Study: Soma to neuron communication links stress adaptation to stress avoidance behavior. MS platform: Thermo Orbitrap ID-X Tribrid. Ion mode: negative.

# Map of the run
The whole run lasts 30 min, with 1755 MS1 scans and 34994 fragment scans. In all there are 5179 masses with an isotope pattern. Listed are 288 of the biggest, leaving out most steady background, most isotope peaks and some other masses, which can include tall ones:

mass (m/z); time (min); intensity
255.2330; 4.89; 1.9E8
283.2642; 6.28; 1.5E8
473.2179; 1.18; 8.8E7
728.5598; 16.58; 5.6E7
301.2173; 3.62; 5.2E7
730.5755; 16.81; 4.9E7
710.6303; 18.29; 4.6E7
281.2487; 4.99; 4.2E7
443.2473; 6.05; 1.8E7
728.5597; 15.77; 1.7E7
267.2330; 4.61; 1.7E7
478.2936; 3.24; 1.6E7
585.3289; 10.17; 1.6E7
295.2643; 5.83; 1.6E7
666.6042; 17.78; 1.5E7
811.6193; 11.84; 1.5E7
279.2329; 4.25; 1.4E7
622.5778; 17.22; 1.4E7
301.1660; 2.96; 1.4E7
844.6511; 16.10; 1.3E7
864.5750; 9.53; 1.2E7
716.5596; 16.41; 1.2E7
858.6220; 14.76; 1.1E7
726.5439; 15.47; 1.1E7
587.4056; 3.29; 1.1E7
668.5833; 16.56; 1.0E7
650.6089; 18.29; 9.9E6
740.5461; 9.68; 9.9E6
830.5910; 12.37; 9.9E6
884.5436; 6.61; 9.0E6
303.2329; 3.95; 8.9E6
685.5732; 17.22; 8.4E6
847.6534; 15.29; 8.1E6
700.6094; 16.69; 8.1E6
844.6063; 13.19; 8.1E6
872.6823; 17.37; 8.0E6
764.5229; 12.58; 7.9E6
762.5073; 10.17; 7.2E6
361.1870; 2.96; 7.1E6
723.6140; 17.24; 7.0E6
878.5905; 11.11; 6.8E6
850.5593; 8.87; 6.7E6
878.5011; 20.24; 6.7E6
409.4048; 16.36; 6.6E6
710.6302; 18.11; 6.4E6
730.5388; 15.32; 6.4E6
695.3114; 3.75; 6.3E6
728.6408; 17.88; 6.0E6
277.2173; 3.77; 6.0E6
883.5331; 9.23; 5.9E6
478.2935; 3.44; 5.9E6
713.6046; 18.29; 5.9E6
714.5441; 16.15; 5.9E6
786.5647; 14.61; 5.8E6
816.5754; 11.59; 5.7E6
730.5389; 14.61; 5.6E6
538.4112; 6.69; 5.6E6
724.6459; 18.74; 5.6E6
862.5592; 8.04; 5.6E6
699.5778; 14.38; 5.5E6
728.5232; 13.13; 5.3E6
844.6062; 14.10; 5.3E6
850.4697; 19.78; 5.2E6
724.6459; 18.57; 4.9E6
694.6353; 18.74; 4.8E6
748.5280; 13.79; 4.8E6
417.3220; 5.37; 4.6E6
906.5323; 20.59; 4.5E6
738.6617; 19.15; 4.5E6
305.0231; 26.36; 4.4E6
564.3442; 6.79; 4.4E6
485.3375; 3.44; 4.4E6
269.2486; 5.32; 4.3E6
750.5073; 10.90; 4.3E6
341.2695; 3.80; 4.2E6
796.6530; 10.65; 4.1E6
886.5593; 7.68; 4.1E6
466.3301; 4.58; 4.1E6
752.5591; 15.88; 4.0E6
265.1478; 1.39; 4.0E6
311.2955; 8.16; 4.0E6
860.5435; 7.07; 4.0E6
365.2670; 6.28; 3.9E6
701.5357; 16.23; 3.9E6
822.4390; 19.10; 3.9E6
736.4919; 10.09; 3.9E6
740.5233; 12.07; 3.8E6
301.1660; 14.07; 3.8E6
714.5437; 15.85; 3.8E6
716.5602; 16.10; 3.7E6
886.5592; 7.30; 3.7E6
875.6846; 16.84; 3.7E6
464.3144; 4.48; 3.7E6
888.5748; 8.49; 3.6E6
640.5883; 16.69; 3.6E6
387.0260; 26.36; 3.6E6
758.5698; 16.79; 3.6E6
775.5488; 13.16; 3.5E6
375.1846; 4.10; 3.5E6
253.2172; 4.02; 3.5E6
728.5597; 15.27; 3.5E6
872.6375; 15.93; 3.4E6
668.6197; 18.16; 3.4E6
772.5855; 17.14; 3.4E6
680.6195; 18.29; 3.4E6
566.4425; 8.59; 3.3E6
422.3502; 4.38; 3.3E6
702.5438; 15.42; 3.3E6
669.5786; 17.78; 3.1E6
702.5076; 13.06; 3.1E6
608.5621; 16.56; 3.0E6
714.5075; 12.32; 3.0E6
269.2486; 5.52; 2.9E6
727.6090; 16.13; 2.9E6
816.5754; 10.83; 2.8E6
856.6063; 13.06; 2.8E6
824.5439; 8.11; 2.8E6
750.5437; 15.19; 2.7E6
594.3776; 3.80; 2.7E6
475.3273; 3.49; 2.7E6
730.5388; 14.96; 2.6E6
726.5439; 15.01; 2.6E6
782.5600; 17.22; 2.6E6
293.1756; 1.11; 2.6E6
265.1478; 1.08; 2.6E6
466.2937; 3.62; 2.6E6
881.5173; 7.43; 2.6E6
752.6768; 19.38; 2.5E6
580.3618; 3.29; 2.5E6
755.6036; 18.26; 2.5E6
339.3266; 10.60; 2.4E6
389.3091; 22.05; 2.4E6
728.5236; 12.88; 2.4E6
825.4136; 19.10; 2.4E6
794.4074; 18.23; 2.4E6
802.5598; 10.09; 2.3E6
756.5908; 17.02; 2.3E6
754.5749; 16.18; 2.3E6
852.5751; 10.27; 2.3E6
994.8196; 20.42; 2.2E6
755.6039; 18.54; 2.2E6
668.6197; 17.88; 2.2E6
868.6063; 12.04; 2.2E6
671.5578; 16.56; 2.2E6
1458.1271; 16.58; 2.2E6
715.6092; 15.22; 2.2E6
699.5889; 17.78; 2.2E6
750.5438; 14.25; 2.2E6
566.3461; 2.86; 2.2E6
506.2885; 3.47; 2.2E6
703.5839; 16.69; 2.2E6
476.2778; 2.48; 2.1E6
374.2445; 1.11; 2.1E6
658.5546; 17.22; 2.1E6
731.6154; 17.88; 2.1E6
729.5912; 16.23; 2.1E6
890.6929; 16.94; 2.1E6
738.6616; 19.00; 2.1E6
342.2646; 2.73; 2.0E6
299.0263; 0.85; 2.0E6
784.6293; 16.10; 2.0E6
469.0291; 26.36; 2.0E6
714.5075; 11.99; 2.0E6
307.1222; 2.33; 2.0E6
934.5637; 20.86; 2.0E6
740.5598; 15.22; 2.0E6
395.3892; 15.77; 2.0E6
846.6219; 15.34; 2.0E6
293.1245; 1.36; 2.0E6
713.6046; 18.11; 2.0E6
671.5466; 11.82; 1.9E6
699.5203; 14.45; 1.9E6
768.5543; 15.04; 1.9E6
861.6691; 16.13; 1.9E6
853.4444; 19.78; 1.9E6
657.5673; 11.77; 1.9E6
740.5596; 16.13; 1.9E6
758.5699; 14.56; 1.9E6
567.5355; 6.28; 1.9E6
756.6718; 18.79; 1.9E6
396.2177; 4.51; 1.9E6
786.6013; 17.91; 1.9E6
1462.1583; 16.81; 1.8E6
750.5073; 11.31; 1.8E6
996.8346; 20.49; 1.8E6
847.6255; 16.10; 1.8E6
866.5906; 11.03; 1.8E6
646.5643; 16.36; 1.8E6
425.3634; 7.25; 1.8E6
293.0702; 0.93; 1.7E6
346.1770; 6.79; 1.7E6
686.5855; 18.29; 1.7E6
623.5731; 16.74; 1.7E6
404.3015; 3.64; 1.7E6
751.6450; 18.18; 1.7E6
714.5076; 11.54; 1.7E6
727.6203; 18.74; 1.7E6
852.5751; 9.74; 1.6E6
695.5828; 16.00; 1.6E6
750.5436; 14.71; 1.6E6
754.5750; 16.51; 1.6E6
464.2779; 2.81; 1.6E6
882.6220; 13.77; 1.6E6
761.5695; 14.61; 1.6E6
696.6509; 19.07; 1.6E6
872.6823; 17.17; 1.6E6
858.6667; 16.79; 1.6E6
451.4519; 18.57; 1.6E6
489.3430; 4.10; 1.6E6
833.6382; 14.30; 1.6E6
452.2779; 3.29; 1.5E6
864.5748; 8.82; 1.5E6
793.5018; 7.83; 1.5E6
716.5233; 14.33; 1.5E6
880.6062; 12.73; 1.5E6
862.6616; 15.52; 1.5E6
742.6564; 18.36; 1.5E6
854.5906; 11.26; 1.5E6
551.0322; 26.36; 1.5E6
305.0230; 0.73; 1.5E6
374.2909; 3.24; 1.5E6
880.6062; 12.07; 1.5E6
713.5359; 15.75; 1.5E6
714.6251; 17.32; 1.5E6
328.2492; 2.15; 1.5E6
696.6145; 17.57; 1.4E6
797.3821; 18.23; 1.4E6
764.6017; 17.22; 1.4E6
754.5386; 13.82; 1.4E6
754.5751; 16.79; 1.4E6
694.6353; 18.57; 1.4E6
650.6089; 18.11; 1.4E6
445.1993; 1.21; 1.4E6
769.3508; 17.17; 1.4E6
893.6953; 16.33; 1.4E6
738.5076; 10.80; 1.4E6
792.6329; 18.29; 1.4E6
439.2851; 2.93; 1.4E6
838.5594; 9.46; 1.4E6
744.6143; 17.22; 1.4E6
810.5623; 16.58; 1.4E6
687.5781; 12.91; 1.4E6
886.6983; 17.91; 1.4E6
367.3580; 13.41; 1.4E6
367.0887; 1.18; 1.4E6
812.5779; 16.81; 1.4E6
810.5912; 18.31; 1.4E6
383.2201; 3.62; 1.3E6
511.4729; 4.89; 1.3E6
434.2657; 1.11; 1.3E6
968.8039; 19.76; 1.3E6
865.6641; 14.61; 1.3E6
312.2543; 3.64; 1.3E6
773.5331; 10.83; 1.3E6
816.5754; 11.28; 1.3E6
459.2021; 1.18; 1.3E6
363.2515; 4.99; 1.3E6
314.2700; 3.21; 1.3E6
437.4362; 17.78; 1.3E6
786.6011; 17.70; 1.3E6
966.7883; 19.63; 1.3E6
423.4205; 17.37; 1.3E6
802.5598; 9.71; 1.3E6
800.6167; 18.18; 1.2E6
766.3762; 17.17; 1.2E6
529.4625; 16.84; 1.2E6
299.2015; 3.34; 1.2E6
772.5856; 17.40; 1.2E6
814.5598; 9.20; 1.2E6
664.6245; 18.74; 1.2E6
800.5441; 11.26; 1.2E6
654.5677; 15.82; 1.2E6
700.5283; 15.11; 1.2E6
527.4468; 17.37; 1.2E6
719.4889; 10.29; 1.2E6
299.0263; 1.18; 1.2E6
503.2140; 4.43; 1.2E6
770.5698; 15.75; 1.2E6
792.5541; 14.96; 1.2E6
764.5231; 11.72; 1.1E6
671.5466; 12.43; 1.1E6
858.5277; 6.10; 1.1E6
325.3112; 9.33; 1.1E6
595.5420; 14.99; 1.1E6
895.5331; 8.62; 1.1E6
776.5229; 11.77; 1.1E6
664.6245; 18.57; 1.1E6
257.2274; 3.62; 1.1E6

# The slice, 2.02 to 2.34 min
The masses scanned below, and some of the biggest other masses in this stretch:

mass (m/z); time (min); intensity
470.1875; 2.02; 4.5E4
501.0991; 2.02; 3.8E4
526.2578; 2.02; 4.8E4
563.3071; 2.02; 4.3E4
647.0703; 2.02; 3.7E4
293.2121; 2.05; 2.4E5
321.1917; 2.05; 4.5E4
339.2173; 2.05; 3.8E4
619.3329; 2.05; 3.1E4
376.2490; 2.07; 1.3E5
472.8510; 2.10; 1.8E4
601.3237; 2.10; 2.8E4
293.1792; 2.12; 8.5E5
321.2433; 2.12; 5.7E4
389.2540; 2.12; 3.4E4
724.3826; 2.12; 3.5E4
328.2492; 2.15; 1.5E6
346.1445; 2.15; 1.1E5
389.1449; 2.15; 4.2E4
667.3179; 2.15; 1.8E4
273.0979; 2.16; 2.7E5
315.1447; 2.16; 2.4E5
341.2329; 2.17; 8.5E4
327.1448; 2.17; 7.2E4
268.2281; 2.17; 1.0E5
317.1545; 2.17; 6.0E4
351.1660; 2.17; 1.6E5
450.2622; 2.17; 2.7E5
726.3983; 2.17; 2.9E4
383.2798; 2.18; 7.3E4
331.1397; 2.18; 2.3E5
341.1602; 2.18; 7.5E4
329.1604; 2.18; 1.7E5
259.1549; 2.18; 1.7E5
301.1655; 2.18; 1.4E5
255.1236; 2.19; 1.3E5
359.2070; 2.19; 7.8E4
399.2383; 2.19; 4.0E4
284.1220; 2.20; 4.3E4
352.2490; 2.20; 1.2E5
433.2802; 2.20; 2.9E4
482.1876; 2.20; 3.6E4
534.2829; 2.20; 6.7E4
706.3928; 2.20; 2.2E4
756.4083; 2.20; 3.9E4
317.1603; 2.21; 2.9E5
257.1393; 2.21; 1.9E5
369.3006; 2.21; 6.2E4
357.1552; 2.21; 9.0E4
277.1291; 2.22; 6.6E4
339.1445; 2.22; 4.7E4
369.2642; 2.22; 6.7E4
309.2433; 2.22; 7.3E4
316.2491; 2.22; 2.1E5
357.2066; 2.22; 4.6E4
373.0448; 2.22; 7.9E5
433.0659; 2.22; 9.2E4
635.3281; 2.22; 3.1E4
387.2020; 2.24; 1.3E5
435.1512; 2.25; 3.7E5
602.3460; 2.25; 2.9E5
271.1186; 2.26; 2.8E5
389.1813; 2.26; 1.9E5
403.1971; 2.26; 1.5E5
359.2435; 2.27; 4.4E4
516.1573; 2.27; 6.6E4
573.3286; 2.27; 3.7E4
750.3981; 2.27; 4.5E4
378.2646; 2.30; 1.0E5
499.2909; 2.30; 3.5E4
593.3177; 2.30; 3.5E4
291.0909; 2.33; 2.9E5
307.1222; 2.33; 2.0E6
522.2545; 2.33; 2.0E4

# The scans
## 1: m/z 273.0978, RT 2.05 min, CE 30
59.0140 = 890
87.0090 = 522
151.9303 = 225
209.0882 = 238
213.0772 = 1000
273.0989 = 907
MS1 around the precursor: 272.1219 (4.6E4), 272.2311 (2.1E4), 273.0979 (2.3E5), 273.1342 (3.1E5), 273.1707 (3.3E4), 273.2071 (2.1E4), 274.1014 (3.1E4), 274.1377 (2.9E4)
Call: Composition C12H17O7-; not identified further. Confidence 0.99.
Peak formulas, by exact mass: 273.0989: C12H17O7- precursor; 213.0772: C10H13O5- (C2H4O2 lost); 87.0090: C3H3O3-; 59.0140: C2H3O2-

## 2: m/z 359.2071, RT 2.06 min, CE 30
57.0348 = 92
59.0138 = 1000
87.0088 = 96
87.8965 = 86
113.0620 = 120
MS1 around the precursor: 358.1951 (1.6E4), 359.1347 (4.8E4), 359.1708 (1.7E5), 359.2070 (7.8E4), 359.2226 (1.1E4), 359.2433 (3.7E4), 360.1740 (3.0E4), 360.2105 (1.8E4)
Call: Composition C18H31O7-; not identified further. Confidence 0.96.
Peak formulas, by exact mass: 87.0088: C3H3O3-; 59.0138: C2H3O2-; 57.0348: C3H5O-

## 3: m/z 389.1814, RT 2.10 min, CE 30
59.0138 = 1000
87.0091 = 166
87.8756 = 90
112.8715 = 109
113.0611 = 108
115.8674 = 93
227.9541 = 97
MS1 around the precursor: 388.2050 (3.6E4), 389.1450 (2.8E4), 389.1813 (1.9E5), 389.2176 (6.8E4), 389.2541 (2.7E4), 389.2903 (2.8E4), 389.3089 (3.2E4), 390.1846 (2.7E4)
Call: Composition C18H29O9-; not identified further. Confidence 0.98.
Peak formulas, by exact mass: 113.0611: C6H9O2-; 87.0091: C3H3O3-; 59.0138: C2H3O2-

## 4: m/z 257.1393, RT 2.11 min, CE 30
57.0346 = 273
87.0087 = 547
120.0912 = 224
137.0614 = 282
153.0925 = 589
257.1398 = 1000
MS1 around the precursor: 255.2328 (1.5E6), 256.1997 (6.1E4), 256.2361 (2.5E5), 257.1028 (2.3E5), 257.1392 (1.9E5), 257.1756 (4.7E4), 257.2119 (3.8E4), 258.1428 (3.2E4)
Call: Composition C13H21O5-; not identified further. Confidence 0.95.
Peak formulas, by exact mass: 257.1398: C13H21O5- precursor; 153.0925: C9H13O2-; 137.0614: C8H9O2-; 87.0087: C3H3O3-; 57.0346: C3H5O-

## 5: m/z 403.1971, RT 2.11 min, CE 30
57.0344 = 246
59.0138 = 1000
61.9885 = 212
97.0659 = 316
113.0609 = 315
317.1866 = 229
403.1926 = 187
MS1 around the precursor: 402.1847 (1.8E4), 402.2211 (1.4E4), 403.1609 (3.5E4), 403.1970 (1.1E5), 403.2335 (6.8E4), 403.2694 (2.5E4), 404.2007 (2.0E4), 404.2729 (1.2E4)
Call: Composition C19H31O9-; not identified further. Confidence 0.99.
Peak formulas, by exact mass: 113.0609: C6H9O2-; 97.0659: C6H9O-; 59.0138: C2H3O2-; 57.0344: C3H5O-

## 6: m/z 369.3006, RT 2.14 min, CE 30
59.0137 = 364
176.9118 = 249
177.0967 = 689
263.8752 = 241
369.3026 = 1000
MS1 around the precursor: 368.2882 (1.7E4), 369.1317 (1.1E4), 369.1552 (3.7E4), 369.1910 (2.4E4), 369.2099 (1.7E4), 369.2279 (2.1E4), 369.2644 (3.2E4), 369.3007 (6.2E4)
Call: Ion formula probably C22H41O4-. The spectrum may be mixed.

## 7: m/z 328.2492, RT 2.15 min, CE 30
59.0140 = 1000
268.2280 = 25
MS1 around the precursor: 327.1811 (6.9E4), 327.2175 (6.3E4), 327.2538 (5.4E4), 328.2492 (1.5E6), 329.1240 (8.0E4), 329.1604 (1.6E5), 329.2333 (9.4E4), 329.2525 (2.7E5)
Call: Composition C18H34NO4-; not identified further. Confidence 0.99.
Peak formulas, by exact mass: 59.0140: C2H3O2-

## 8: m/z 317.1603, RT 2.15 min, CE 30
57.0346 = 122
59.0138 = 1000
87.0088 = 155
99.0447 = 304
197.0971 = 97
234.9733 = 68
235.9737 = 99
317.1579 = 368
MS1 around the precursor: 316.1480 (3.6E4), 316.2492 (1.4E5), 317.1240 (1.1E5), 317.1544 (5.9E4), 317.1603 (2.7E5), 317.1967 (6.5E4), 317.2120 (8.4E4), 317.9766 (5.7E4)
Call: Composition C15H25O7-; not identified further. Confidence 0.92.
Peak formulas, by exact mass: 317.1579: C15H25O7- precursor; 197.0971: C14H13O-; 99.0447: C5H7O2-; 87.0088: C3H3O3-; 59.0138: C2H3O2-; 57.0346: C3H5O-

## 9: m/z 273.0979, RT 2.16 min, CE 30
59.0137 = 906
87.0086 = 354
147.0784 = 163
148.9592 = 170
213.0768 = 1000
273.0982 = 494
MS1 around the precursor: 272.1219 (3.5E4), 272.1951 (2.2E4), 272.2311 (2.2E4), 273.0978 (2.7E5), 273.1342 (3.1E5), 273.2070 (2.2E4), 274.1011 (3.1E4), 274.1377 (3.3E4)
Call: Composition C12H17O7-; not identified further. Confidence 0.98.
Peak formulas, by exact mass: 273.0982: C12H17O7- precursor; 213.0768: C10H13O5- (C2H4O2 lost); 87.0086: C3H3O3-; 59.0137: C2H3O2-

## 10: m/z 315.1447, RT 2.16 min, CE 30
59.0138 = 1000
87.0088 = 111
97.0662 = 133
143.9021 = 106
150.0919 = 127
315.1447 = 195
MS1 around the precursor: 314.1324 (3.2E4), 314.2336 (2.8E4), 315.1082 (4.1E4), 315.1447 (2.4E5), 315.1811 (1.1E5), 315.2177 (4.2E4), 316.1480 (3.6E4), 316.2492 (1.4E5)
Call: Ion formula probably C15H23O7-. Confidence 0.72.
Peak formulas, by exact mass: 315.1447: C15H23O7- precursor; 97.0662: C6H9O-; 87.0088: C3H3O3-; 59.0138: C2H3O2-

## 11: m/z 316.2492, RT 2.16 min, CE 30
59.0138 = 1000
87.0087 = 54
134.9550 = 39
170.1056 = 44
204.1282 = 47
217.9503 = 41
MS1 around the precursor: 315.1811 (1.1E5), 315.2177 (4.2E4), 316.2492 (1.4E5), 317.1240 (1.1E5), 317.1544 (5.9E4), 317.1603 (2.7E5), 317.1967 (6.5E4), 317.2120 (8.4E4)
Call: Ion C17H34NO4-, likely [M-H]- of C17H35NO4; structure open. Confidence 0.95.
Peak formulas, by exact mass: 87.0087: C3H3O3-; 59.0138: C2H3O2-

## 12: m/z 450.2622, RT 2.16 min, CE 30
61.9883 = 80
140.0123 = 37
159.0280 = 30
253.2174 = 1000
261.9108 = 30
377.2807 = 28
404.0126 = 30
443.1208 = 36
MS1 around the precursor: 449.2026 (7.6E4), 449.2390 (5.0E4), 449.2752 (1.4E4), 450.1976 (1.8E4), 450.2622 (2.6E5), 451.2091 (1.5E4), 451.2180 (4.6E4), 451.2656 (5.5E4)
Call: Lipid: LPE 16:1 (C21H42NO7P, [M-H]-).
Peak formulas, by exact mass: 253.2174: C16H29O2-

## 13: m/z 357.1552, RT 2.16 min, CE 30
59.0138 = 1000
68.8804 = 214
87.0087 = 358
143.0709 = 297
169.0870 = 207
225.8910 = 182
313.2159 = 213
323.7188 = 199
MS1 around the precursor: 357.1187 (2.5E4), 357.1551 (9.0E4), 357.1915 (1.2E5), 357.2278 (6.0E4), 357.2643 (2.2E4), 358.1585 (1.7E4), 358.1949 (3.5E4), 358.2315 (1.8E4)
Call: Composition C17H25O8-; not identified further. Confidence 0.96.
Peak formulas, by exact mass: 169.0870: C9H13O3-; 143.0709: C7H11O3-; 87.0087: C3H3O3-; 59.0138: C2H3O2-

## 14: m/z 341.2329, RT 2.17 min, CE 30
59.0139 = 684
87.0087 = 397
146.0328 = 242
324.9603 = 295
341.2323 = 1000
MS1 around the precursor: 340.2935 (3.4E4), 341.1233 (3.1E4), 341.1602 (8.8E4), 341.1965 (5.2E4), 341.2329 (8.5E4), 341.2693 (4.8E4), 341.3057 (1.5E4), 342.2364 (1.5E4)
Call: Composition C19H33O5-; not identified further. Confidence 0.92.
Peak formulas, by exact mass: 341.2323: C19H33O5- precursor; 87.0087: C3H3O3-; 59.0139: C2H3O2-

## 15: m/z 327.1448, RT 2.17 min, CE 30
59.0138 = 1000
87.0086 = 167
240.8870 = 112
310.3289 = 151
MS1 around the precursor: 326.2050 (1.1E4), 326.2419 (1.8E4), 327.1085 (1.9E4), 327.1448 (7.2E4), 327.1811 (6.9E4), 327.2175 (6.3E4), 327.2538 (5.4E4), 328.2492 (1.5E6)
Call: Composition C16H23O7-; not identified further. Confidence 0.91.
Peak formulas, by exact mass: 87.0086: C3H3O3-; 59.0138: C2H3O2-

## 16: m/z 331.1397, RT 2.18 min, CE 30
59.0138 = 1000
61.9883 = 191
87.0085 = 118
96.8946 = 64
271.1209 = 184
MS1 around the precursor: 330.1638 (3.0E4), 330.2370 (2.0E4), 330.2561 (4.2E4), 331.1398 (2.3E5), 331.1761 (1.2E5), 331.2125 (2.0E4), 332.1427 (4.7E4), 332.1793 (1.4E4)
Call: Composition C15H23O8-; not identified further. Confidence 0.99.
Peak formulas, by exact mass: 87.0085: C3H3O3-; 59.0138: C2H3O2-

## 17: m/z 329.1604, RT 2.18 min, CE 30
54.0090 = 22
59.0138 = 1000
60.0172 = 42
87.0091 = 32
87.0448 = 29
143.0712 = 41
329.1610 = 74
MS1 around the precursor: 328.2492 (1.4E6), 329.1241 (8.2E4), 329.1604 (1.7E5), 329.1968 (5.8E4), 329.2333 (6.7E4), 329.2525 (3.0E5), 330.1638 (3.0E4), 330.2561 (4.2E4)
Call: Composition C16H25O7-; not identified further. Another ion of the same compound would help confirm this. Confidence 0.94.
Peak formulas, by exact mass: 329.1610: C16H25O7- precursor; 143.0712: C7H11O3-; 59.0138: C2H3O2-

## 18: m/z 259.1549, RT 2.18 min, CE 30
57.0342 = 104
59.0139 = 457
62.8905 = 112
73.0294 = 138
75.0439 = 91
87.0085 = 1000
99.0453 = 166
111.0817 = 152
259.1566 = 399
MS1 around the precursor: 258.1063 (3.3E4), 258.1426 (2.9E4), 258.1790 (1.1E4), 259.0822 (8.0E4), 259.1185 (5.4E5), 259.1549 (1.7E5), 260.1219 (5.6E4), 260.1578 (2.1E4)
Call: Composition C13H23O5-; not identified further. Confidence 1.00.
Peak formulas, by exact mass: 259.1566: C13H23O5- precursor; 111.0817: C7H11O-; 99.0453: C5H7O2-; 87.0085: C3H3O3-; 73.0294: C3H5O2-; 59.0139: C2H3O2-; 57.0342: C3H5O-

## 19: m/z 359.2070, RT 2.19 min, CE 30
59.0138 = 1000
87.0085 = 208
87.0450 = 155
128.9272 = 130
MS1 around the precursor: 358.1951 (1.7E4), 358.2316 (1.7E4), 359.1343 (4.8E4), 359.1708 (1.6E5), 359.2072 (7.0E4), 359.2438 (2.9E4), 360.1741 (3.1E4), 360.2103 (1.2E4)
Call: Composition C18H31O7-; not identified further. Confidence 0.91.
Peak formulas, by exact mass: 87.0450: C4H7O2-; 87.0085: C3H3O3-; 59.0138: C2H3O2-

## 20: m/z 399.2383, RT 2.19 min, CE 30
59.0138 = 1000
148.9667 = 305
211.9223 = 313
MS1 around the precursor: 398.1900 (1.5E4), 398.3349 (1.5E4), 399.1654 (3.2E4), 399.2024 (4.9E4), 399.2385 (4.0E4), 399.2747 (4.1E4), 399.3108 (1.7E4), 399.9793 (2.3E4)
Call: Ion formula probably C21H35O7-. Confidence 0.89. The spectrum may be mixed.
Peak formulas, by exact mass: 59.0138: C2H3O2-

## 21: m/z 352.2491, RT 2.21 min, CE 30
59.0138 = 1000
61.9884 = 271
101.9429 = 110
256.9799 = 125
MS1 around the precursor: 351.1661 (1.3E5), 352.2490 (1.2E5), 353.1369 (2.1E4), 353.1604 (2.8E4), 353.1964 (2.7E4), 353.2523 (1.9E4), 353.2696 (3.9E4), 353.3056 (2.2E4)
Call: Composition C20H34NO4-; not identified further. Confidence 0.94.
Peak formulas, by exact mass: 59.0138: C2H3O2-

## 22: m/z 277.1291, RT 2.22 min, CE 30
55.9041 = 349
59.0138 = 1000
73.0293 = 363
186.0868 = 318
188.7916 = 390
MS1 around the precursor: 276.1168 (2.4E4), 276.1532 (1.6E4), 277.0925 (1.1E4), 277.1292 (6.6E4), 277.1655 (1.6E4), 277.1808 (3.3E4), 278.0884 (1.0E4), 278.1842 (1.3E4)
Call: Composition C12H21O7-; not identified further. Confidence 0.94.
Peak formulas, by exact mass: 73.0293: C3H5O2-; 59.0138: C2H3O2-

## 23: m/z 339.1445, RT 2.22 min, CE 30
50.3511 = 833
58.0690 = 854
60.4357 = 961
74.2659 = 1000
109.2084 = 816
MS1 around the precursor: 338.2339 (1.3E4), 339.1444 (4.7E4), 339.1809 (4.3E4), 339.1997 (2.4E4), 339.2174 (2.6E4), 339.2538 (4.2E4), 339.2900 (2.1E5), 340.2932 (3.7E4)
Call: Ion formula probably C17H23O7-. Another ion of the same compound would help confirm this. The spectrum may be mixed.

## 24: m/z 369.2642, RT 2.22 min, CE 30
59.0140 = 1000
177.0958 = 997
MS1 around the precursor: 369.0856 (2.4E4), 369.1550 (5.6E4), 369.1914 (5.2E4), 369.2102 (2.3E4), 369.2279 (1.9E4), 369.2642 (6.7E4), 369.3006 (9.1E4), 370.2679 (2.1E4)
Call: Ion formula probably C21H37O5-. This scan alone may not settle the call. Confidence 0.71. The spectrum may be mixed.
Peak formulas, by exact mass: 59.0140: C2H3O2-

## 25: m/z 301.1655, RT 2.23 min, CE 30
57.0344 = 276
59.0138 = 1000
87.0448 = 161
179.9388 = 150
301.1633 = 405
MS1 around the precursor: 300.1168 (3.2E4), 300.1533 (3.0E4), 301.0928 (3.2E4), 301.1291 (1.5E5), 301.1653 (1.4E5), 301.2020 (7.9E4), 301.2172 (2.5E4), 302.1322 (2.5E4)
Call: Composition C15H25O6-; not identified further. Confidence 0.97.
Peak formulas, by exact mass: 301.1633: C15H25O6- precursor; 87.0448: C4H7O2-; 59.0138: C2H3O2-; 57.0344: C3H5O-

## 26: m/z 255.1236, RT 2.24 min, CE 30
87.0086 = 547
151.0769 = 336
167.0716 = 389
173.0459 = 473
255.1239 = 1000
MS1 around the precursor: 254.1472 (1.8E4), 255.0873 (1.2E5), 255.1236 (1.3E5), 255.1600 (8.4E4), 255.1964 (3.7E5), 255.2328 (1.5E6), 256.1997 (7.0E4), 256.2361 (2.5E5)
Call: Composition C13H19O5-; not identified further. Confidence 0.95.
Peak formulas, by exact mass: 255.1239: C13H19O5- precursor; 173.0459: C7H9O5- (C6H10 lost); 167.0716: C9H11O3- (C4H8O2 lost); 151.0769: C9H11O2-; 87.0086: C3H3O3-

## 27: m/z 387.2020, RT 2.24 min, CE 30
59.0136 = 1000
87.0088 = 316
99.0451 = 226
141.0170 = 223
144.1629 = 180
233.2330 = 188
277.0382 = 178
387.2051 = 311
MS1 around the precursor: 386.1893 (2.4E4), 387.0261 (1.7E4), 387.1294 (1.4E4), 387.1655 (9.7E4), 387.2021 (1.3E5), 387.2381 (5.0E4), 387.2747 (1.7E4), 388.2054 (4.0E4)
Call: Composition C19H31O8-; not identified further. Confidence 0.99.
Peak formulas, by exact mass: 387.2051: C19H31O8- precursor; 99.0451: C5H7O2-; 87.0088: C3H3O3-; 59.0136: C2H3O2-

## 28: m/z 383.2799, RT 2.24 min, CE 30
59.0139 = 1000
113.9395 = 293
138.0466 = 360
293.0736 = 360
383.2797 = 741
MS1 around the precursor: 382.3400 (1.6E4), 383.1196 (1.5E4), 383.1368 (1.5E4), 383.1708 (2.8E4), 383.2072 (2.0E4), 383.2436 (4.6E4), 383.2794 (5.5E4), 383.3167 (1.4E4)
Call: Composition C22H39O5-; not identified further. Confidence 0.93.
Peak formulas, by exact mass: 383.2797: C22H39O5- precursor; 138.0466: C11H6-•; 59.0139: C2H3O2-

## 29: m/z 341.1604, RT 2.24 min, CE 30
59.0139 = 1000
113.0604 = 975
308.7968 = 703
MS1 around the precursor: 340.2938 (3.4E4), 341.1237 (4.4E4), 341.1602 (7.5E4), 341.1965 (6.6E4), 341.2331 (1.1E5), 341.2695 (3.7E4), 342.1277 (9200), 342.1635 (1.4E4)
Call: Composition C17H25O7-; not identified further. Confidence 0.97.
Peak formulas, by exact mass: 113.0604: C6H9O2-; 59.0139: C2H3O2-

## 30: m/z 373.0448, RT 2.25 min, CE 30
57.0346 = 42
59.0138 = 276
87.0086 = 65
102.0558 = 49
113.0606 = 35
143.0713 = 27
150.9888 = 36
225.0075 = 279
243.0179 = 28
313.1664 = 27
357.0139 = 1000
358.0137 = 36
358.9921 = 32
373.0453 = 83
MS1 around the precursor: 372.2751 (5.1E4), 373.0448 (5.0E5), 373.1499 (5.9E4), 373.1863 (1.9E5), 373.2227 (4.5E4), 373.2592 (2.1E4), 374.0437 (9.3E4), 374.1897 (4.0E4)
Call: No annotation.

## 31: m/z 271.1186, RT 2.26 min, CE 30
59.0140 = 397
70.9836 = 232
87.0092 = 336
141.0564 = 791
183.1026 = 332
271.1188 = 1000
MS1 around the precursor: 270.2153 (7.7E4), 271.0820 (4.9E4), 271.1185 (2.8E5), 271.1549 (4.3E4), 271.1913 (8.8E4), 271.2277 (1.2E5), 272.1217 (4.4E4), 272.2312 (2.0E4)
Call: Composition C13H19O6-; not identified further. Confidence 0.95.
Peak formulas, by exact mass: 271.1188: C13H19O6- precursor; 183.1026: C10H15O3- (C3H4O3 lost); 141.0564: C7H9O3-; 87.0092: C3H3O3-; 59.0140: C2H3O2-

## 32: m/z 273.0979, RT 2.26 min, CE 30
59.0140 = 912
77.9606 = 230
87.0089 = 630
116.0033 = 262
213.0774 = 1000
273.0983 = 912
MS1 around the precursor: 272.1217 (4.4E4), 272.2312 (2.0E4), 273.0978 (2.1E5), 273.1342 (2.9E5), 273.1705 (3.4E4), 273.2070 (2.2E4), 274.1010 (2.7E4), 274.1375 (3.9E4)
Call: Composition C12H17O7-; not identified further. Confidence 0.99.
Peak formulas, by exact mass: 273.0983: C12H17O7- precursor; 213.0774: C10H13O5- (C2H4O2 lost); 87.0089: C3H3O3-; 59.0140: C2H3O2-

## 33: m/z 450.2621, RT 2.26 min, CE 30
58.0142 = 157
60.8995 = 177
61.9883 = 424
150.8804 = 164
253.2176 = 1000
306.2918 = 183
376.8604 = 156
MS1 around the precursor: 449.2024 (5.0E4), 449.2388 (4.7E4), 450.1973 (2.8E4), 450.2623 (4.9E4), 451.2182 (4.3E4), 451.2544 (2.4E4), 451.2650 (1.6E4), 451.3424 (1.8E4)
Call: Ion formula probably C21H41NO7P-. Confidence 0.69. The spectrum may be mixed.
Peak formulas, by exact mass: 253.2176: C16H29O2-

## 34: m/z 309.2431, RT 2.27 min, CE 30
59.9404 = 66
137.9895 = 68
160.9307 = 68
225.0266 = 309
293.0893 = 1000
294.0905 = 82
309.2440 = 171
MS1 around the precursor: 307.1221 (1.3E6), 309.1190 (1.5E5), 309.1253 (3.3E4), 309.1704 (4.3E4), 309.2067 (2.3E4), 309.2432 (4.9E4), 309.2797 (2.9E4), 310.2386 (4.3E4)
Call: Ion formula probably C19H33O3-. Another ion of the same compound would help confirm this. Much of the strong signal is not assigned to this ion. The spectrum may be mixed.

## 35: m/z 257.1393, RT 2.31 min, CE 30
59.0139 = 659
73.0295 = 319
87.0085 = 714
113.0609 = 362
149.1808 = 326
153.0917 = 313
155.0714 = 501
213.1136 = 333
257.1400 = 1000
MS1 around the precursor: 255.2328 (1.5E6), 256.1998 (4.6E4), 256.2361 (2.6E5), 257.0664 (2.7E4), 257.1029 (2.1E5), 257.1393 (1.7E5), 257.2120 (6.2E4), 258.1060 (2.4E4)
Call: Composition C13H21O5-; not identified further. Confidence 0.98.
Peak formulas, by exact mass: 257.1400: C13H21O5- precursor; 213.1136: C11H17O4- (C2H4O lost); 155.0714: C8H11O3-; 153.0917: C9H13O2-; 113.0609: C6H9O2-; 87.0085: C3H3O3-; 73.0295: C3H5O2-; 59.0139: C2H3O2-

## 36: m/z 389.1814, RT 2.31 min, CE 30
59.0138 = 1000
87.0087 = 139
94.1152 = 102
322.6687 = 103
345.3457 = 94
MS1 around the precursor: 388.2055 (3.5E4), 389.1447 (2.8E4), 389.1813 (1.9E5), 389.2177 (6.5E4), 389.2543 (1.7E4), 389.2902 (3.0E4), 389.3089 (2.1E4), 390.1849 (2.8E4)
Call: Composition C18H29O9-; not identified further. Confidence 0.96.
Peak formulas, by exact mass: 87.0087: C3H3O3-; 59.0138: C2H3O2-

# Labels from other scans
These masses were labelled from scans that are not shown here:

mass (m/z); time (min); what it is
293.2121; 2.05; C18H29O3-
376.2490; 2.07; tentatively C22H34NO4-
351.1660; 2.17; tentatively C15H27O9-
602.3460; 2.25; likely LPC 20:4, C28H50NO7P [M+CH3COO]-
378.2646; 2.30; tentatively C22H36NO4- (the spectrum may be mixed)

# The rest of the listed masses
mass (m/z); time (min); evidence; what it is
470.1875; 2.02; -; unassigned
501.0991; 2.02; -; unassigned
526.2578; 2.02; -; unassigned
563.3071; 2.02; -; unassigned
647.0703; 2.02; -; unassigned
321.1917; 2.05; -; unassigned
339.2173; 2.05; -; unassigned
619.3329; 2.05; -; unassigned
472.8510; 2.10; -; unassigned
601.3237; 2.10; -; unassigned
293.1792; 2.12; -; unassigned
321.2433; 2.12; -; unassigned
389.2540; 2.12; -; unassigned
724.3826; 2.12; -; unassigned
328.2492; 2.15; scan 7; C18H34NO4-
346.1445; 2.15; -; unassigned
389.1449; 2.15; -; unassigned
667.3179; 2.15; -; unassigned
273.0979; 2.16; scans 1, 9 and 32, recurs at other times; C12H17O7- (perhaps background, or a peak's tail)
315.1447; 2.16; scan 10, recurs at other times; tentatively C15H23O7- (perhaps background, or a peak's tail)
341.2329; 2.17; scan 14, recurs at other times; C19H33O5- (perhaps background, or a peak's tail)
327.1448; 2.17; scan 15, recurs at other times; C16H23O7- (perhaps background, or a peak's tail)
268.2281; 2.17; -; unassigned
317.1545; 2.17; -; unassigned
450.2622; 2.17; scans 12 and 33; LPE 16:1, C21H42NO7P [M-H]-
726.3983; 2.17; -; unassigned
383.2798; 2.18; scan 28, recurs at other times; C22H39O5- (perhaps background, or a peak's tail)
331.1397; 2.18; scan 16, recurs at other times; C15H23O8- (perhaps background, or a peak's tail)
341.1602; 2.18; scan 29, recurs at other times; C17H25O7- (perhaps background, or a peak's tail)
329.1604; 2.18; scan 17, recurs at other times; probably C16H25O7- (perhaps background, or a peak's tail)
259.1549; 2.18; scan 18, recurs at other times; C13H23O5- (perhaps background, or a peak's tail)
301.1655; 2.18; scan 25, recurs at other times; C15H25O6- (perhaps background, or a peak's tail)
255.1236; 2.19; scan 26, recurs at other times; C13H19O5- (perhaps background, or a peak's tail)
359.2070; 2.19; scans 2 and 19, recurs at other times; C18H31O7- (perhaps background, or a peak's tail)
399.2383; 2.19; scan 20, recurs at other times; tentatively C21H35O7- (the spectrum may be mixed) (perhaps background, or a peak's tail)
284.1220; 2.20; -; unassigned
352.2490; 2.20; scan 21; C20H34NO4-
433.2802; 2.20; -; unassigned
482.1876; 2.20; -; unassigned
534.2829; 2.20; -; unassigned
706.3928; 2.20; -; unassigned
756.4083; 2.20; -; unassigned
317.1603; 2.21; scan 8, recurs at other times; C15H25O7- (perhaps background, or a peak's tail)
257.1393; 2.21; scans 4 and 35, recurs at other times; C13H21O5- (perhaps background, or a peak's tail)
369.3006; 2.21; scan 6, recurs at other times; tentatively C22H41O4- (the spectrum may be mixed) (perhaps background, or a peak's tail)
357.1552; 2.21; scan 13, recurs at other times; C17H25O8- (perhaps background, or a peak's tail)
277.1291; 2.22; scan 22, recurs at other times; C12H21O7- (perhaps background, or a peak's tail)
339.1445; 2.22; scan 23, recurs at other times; tentatively C17H23O7- (the spectrum may be mixed) (perhaps background, or a peak's tail)
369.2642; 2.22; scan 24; tentatively C21H37O5- (the spectrum may be mixed)
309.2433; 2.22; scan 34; tentatively C19H33O3- (the spectrum may be mixed)
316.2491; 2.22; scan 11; probably C17H35NO4 [M-H]-
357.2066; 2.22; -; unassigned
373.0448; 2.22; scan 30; unassigned
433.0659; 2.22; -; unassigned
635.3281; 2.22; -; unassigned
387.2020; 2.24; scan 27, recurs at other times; C19H31O8- (perhaps background, or a peak's tail)
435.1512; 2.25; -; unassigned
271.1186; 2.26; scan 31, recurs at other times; C13H19O6- (perhaps background, or a peak's tail)
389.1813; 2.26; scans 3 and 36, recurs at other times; C18H29O9- (perhaps background, or a peak's tail)
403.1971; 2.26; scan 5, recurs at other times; C19H31O9- (perhaps background, or a peak's tail)
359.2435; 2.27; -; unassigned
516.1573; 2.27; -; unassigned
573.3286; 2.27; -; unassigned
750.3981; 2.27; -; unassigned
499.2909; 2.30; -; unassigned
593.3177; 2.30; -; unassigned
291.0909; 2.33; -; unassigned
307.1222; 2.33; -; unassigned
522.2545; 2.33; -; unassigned